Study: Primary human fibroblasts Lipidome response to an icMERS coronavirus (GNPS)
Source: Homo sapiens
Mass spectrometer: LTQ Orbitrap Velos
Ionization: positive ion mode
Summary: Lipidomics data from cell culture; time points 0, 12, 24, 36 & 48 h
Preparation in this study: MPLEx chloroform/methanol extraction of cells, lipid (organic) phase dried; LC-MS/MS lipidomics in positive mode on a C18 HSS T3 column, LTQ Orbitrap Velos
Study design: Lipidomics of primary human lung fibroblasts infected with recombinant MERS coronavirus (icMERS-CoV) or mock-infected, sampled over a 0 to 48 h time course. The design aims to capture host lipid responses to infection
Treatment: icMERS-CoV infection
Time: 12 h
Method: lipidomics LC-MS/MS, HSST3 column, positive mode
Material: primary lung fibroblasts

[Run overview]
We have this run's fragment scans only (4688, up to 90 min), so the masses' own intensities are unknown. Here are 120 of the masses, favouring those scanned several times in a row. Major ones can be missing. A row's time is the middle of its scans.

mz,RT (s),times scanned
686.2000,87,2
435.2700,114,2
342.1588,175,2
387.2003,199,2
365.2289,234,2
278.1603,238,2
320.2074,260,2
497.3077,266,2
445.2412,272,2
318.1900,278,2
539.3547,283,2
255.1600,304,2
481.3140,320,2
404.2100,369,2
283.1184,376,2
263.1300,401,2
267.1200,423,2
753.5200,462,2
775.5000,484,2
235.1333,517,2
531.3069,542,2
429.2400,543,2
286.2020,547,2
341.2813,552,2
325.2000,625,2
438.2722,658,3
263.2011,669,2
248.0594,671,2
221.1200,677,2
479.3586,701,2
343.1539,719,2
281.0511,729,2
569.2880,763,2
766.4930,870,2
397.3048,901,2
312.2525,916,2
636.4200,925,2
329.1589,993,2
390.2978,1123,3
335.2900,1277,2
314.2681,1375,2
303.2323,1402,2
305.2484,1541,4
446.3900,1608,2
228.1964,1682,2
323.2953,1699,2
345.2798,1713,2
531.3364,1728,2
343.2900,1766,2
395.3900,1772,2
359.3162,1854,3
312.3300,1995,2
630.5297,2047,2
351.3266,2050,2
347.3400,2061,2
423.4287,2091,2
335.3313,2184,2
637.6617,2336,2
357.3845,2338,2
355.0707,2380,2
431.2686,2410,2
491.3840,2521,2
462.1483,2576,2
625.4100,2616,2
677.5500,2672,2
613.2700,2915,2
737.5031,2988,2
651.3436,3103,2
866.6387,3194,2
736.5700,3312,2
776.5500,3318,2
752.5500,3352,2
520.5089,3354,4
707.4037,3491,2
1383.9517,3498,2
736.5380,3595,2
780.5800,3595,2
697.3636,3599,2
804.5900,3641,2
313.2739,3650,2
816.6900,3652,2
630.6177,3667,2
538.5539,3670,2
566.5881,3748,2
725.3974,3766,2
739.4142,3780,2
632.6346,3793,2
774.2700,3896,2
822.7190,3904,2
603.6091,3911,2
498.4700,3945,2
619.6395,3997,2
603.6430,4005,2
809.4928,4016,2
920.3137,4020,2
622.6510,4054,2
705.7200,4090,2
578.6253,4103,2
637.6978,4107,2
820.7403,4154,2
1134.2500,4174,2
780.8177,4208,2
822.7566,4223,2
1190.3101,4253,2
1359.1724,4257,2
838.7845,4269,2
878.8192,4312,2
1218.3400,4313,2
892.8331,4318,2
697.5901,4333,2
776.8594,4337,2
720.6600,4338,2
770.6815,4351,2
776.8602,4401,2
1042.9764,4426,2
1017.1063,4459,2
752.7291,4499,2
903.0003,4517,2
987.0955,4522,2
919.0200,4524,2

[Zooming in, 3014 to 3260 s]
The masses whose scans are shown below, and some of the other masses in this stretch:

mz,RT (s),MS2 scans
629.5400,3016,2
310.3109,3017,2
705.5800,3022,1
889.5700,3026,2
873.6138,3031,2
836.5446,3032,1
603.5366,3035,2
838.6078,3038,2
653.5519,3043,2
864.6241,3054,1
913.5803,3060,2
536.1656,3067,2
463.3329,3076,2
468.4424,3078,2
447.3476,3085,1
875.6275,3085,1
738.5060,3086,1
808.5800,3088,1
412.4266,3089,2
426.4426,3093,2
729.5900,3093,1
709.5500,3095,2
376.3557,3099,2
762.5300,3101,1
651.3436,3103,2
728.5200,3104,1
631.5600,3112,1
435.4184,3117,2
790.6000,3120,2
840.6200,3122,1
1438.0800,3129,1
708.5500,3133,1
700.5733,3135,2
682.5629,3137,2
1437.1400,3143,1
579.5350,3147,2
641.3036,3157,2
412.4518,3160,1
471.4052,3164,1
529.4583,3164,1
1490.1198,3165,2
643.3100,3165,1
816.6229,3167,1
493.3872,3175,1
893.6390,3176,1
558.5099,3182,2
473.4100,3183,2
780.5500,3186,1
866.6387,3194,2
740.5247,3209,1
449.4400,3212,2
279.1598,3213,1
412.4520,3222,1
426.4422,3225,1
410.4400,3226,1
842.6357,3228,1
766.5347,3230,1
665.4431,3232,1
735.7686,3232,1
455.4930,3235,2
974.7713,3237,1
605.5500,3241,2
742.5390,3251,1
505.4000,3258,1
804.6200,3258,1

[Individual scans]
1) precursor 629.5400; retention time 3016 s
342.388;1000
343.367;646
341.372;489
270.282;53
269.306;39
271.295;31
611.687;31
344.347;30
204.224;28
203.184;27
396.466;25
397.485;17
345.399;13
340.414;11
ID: Ion formula probably C41H71O4+. What was isolated is the M+2 isotope of that ion.

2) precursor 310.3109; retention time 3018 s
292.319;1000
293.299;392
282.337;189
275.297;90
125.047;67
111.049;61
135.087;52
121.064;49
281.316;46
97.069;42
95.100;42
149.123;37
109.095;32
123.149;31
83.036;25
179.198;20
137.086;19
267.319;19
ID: Composition C20H40NO+; not identified further. A better scan would help confirm this. Some main peaks are unassigned, so the spectrum may be mixed.

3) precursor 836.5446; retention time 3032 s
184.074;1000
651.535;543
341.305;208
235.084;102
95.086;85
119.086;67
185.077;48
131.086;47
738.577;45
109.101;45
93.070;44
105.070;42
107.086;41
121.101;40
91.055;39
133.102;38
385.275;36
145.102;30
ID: Assigned ions: 341.305 C21H41O3+, 131.086 C10H11+, 119.086 C9H11+, 109.101 C8H13+, 95.086 C7H11+, 93.070 C7H9+. Level 3: PS 40:6 | C46H78NO10P | [M+H]+.

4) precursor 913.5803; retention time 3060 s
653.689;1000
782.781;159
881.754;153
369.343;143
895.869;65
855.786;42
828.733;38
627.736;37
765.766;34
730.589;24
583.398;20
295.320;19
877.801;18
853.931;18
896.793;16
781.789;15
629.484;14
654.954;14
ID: Composition C49H86O13P+; not identified further. A better scan would help confirm this. Some main peaks are unassigned, so the spectrum may be mixed.

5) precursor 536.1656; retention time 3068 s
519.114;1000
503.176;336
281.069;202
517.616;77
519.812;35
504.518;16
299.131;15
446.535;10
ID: Likely siloxane background ion. A better scan would help confirm this. (p = 0.93)

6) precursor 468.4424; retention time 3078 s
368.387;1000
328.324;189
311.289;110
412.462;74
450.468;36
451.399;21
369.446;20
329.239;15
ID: Assigned product ions: 368.387 C24H50NO+, 328.324 C20H42NO2+. Ion formula probably C29H58NO3+. (p = 0.61)

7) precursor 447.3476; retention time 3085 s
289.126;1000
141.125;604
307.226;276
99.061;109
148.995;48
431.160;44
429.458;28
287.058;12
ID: Ion formula probably C28H47O4+. A better scan would help confirm this. Some main peaks are unassigned, so the spectrum may be mixed.

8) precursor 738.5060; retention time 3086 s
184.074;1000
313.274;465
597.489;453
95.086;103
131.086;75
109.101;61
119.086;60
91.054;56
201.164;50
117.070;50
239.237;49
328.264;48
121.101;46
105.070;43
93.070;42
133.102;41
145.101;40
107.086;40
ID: Peaks explained: 313.274 C19H37O3+, 184.074 C5H15NO4P+, 95.086 C7H11+. Composition C41H73NO8P+; not identified further. (p = 1.00) Likely class: Glycerophospholipids.

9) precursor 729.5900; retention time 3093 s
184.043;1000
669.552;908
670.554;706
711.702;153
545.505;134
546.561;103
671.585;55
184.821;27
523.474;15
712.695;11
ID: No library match. Candidate ion formulas, none certain: C41H82N2O6P+ 0.18.

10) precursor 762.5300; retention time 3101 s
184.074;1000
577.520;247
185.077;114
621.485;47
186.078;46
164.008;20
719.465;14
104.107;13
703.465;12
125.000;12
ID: Fragments: 621.485 C34H70O7P+, 577.520 C37H69O4+, 184.074 C5H15NO4P+. Likely formula C40H76NO10P ([M+H]+, ion C40H77NO10P+). (p = 0.99) Likely class: Glycerophospholipids.

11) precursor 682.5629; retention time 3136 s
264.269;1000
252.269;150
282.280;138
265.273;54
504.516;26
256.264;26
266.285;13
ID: Assigned product ions: 282.280 C18H36NO+, 264.269 C18H34N+, 252.269 C17H34N+. Likely formula C40H77NO8 ([M+H-H2O]+, ion C40H76NO7+). (p = 0.99) Likely class: Sphingolipids.

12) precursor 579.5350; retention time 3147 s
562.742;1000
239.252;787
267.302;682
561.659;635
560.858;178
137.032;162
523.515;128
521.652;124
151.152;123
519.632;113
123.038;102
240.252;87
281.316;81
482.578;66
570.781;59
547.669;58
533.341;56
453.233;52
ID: Composition C37H71O4+; not identified further. A better scan would help confirm this.

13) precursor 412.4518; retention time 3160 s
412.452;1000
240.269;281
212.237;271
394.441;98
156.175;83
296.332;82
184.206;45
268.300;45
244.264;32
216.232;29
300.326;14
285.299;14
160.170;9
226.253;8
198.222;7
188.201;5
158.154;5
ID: Fragment formulas: 240.269 C16H34N+, 212.237 C14H30N+. Likely formula C27H57NO ([M+H]+, ion C27H58NO+). (p = 0.88)

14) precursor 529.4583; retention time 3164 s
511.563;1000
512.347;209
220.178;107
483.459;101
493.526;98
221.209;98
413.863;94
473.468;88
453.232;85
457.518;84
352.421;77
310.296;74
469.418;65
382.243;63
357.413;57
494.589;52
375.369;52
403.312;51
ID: Ion formula probably C30H61N2O5+. This ion alone may not settle the call.

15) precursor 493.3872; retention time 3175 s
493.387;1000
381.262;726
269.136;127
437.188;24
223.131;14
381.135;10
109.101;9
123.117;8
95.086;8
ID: Likely formula C28H54O5 ([M+Na]+, ion C28H54NaO5+). (p = 0.82).
Possible structures for C28H54O5 [M+Na]+ (probability): 2-ethylhexyl 6-[6-(2-ethylhexoxy)-6-oxohexoxy]hexanoate, CCCCC(CC)COC(=O)CCCCCOCCCCCC(=O)OCC(CC)CCCC, p=0.21 | CCCCC(CC)COC(=O)CC(OCC(CC)CCCC)C(=O)OCC(CC)CCCC (in silico), p=0.03 | none of these, p=0.76

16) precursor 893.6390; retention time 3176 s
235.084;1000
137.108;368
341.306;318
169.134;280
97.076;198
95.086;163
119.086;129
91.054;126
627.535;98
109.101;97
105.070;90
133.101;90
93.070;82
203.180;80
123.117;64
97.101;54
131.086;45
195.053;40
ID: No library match. No confident formula. Small ions: 137.108 C8H13N2+, 119.086 C9H11+, 97.076 C5H9N2+, 95.086 C7H11+, 91.054 C7H7+.

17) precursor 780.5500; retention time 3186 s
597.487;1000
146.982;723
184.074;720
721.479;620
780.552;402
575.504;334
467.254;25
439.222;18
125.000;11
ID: Assigned ions: 721.479 C39H71NaO8P+, 146.982 C2H5NaO4P+. Likely formula C42H80NO8P ([M+Na]+, ion C42H80NNaO8P+). (p = 0.96) Likely class: Glycerophospholipids.

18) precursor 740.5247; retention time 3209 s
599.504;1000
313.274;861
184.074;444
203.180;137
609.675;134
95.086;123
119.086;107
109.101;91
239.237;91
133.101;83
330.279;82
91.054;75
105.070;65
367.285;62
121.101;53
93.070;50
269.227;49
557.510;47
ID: Fragments: 599.504 C39H67O4+, 313.274 C19H37O3+, 203.180 C15H23+, 184.074 C5H15NO4P+, 119.086 C9H11+, 95.086 C7H11+. Composition C41H75NO8P+; not identified further. (p = 1.00) Likely class: Glycerophospholipids.

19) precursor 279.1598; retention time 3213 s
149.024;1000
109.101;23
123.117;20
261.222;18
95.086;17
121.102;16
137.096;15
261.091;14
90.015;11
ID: [M+H]+ of C16H22O4; a weak lead is Dibutyl phthalate, CCCCOC(=O)c1ccccc1C(=O)OCCCC or something close to it. (p = 0.52) Likely class: Benzene and substituted derivatives.

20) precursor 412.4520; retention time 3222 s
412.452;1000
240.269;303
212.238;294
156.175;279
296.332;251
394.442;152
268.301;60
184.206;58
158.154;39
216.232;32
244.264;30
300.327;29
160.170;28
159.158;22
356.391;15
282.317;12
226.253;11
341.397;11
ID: Assigned product ions: 296.332 C20H42N+, 240.269 C16H34N+, 212.238 C14H30N+, 156.175 C10H22N+. Likely formula C27H57NO ([M+H]+, ion C27H58NO+). (p = 0.88) Likely class: Organonitrogen compounds.

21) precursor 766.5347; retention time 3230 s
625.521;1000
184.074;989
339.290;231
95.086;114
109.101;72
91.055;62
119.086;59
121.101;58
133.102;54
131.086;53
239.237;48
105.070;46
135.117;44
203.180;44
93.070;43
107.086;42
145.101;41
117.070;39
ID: Ion formula probably C43H77NO8P+. This ion alone may not settle the call. (p = 0.58)

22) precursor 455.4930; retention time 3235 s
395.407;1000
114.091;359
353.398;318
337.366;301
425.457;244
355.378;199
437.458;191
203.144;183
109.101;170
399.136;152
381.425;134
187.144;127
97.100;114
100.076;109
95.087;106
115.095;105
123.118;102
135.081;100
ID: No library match. No confident formula. Small ions: 123.118 C9H15+, 109.101 C8H13+, 97.100 C7H13+, 95.087 C7H11+.

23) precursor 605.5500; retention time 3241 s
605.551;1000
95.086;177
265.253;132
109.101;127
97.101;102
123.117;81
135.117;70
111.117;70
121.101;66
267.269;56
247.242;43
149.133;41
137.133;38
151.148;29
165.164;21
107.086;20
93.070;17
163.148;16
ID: Fragments: 265.253 C18H33O+, 95.086 C7H11+. Composition C39H73O4+; not identified further. (p = 0.96) Likely class: Glycerolipids.

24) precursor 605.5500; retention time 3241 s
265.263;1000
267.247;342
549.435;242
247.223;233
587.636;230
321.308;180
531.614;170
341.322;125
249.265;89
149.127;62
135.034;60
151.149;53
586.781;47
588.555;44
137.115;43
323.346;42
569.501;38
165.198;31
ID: Composition C39H73O4+; not identified further. A better scan would help confirm this.

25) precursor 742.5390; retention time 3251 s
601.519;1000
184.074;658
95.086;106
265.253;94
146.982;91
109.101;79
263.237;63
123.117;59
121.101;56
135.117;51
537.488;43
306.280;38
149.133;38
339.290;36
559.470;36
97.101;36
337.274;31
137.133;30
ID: Fragments: 601.519 C39H69O4+, 265.253 C18H33O+, 184.074 C5H15NO4P+, 95.086 C7H11+. Composition C41H77NO8P+; not identified further. (p = 1.00) Likely class: Glycerophospholipids.

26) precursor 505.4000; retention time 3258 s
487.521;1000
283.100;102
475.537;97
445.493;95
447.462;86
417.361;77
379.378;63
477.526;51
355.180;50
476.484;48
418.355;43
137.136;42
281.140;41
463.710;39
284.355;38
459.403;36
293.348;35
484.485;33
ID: Ion formula probably C30H53N2O4+. A better scan would help confirm this. Some main peaks are unassigned, so the spectrum may be mixed.

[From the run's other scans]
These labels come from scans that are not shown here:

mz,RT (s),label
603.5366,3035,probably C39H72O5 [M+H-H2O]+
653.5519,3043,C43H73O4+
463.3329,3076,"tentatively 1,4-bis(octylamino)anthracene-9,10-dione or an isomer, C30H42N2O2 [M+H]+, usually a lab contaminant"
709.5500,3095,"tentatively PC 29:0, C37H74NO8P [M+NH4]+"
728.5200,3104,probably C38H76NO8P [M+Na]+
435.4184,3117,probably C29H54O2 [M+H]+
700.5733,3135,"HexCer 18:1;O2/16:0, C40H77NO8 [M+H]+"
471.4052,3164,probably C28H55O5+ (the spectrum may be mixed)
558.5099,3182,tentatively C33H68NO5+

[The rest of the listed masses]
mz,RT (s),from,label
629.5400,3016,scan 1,perhaps an isotope peak of C41H71O4+
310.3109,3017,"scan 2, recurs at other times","probably C20H40NO+ (the spectrum may be mixed) (perhaps background, or a peak's tail)"
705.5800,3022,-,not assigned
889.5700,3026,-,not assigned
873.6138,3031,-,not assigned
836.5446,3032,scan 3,"PS 40:6, C46H78NO10P [M+H]+"
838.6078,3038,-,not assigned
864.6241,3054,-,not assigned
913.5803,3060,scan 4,probably C49H86O13P+ (the spectrum may be mixed)
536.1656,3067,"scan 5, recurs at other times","probably a siloxane background ion (perhaps background, or a peak's tail)"
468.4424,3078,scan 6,tentatively C29H58NO3+
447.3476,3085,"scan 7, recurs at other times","tentatively C28H47O4+ (the spectrum may be mixed) (perhaps background, or a peak's tail)"
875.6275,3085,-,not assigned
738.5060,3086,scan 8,C41H73NO8P+
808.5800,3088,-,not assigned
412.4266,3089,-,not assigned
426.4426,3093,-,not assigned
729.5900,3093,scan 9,not assigned
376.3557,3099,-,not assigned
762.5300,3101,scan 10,probably C40H76NO10P [M+H]+
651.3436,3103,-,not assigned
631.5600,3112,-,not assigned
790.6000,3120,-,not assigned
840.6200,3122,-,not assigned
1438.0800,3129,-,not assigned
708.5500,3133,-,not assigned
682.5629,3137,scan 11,probably C40H77NO8 [M+H-H2O]+
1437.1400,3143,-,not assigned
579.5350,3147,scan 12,probably C37H71O4+
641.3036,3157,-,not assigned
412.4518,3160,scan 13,probably C27H57NO [M+H]+
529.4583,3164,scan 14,tentatively C30H61N2O5+
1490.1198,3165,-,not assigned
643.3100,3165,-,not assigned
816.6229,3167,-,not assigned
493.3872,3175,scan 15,probably C28H54O5 [M+Na]+
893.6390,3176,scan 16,not assigned
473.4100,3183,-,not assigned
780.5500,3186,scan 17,probably C42H80NO8P [M+Na]+
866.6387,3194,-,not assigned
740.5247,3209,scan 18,C41H75NO8P+
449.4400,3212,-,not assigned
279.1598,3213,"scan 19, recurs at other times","tentatively Dibutyl phthalate or an isomer, C16H22O4 [M+H]+, usually a lab contaminant (perhaps background, or a peak's tail)"
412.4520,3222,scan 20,probably C27H57NO [M+H]+
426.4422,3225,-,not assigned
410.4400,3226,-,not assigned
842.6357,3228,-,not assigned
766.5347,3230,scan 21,tentatively C43H77NO8P+
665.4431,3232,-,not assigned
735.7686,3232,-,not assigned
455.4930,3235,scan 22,not assigned
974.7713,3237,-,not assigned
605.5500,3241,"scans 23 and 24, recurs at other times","C39H73O4+ (perhaps background, or a peak's tail)"
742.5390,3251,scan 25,C41H77NO8P+
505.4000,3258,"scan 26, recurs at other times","tentatively C30H53N2O4+ (the spectrum may be mixed) (perhaps background, or a peak's tail)"
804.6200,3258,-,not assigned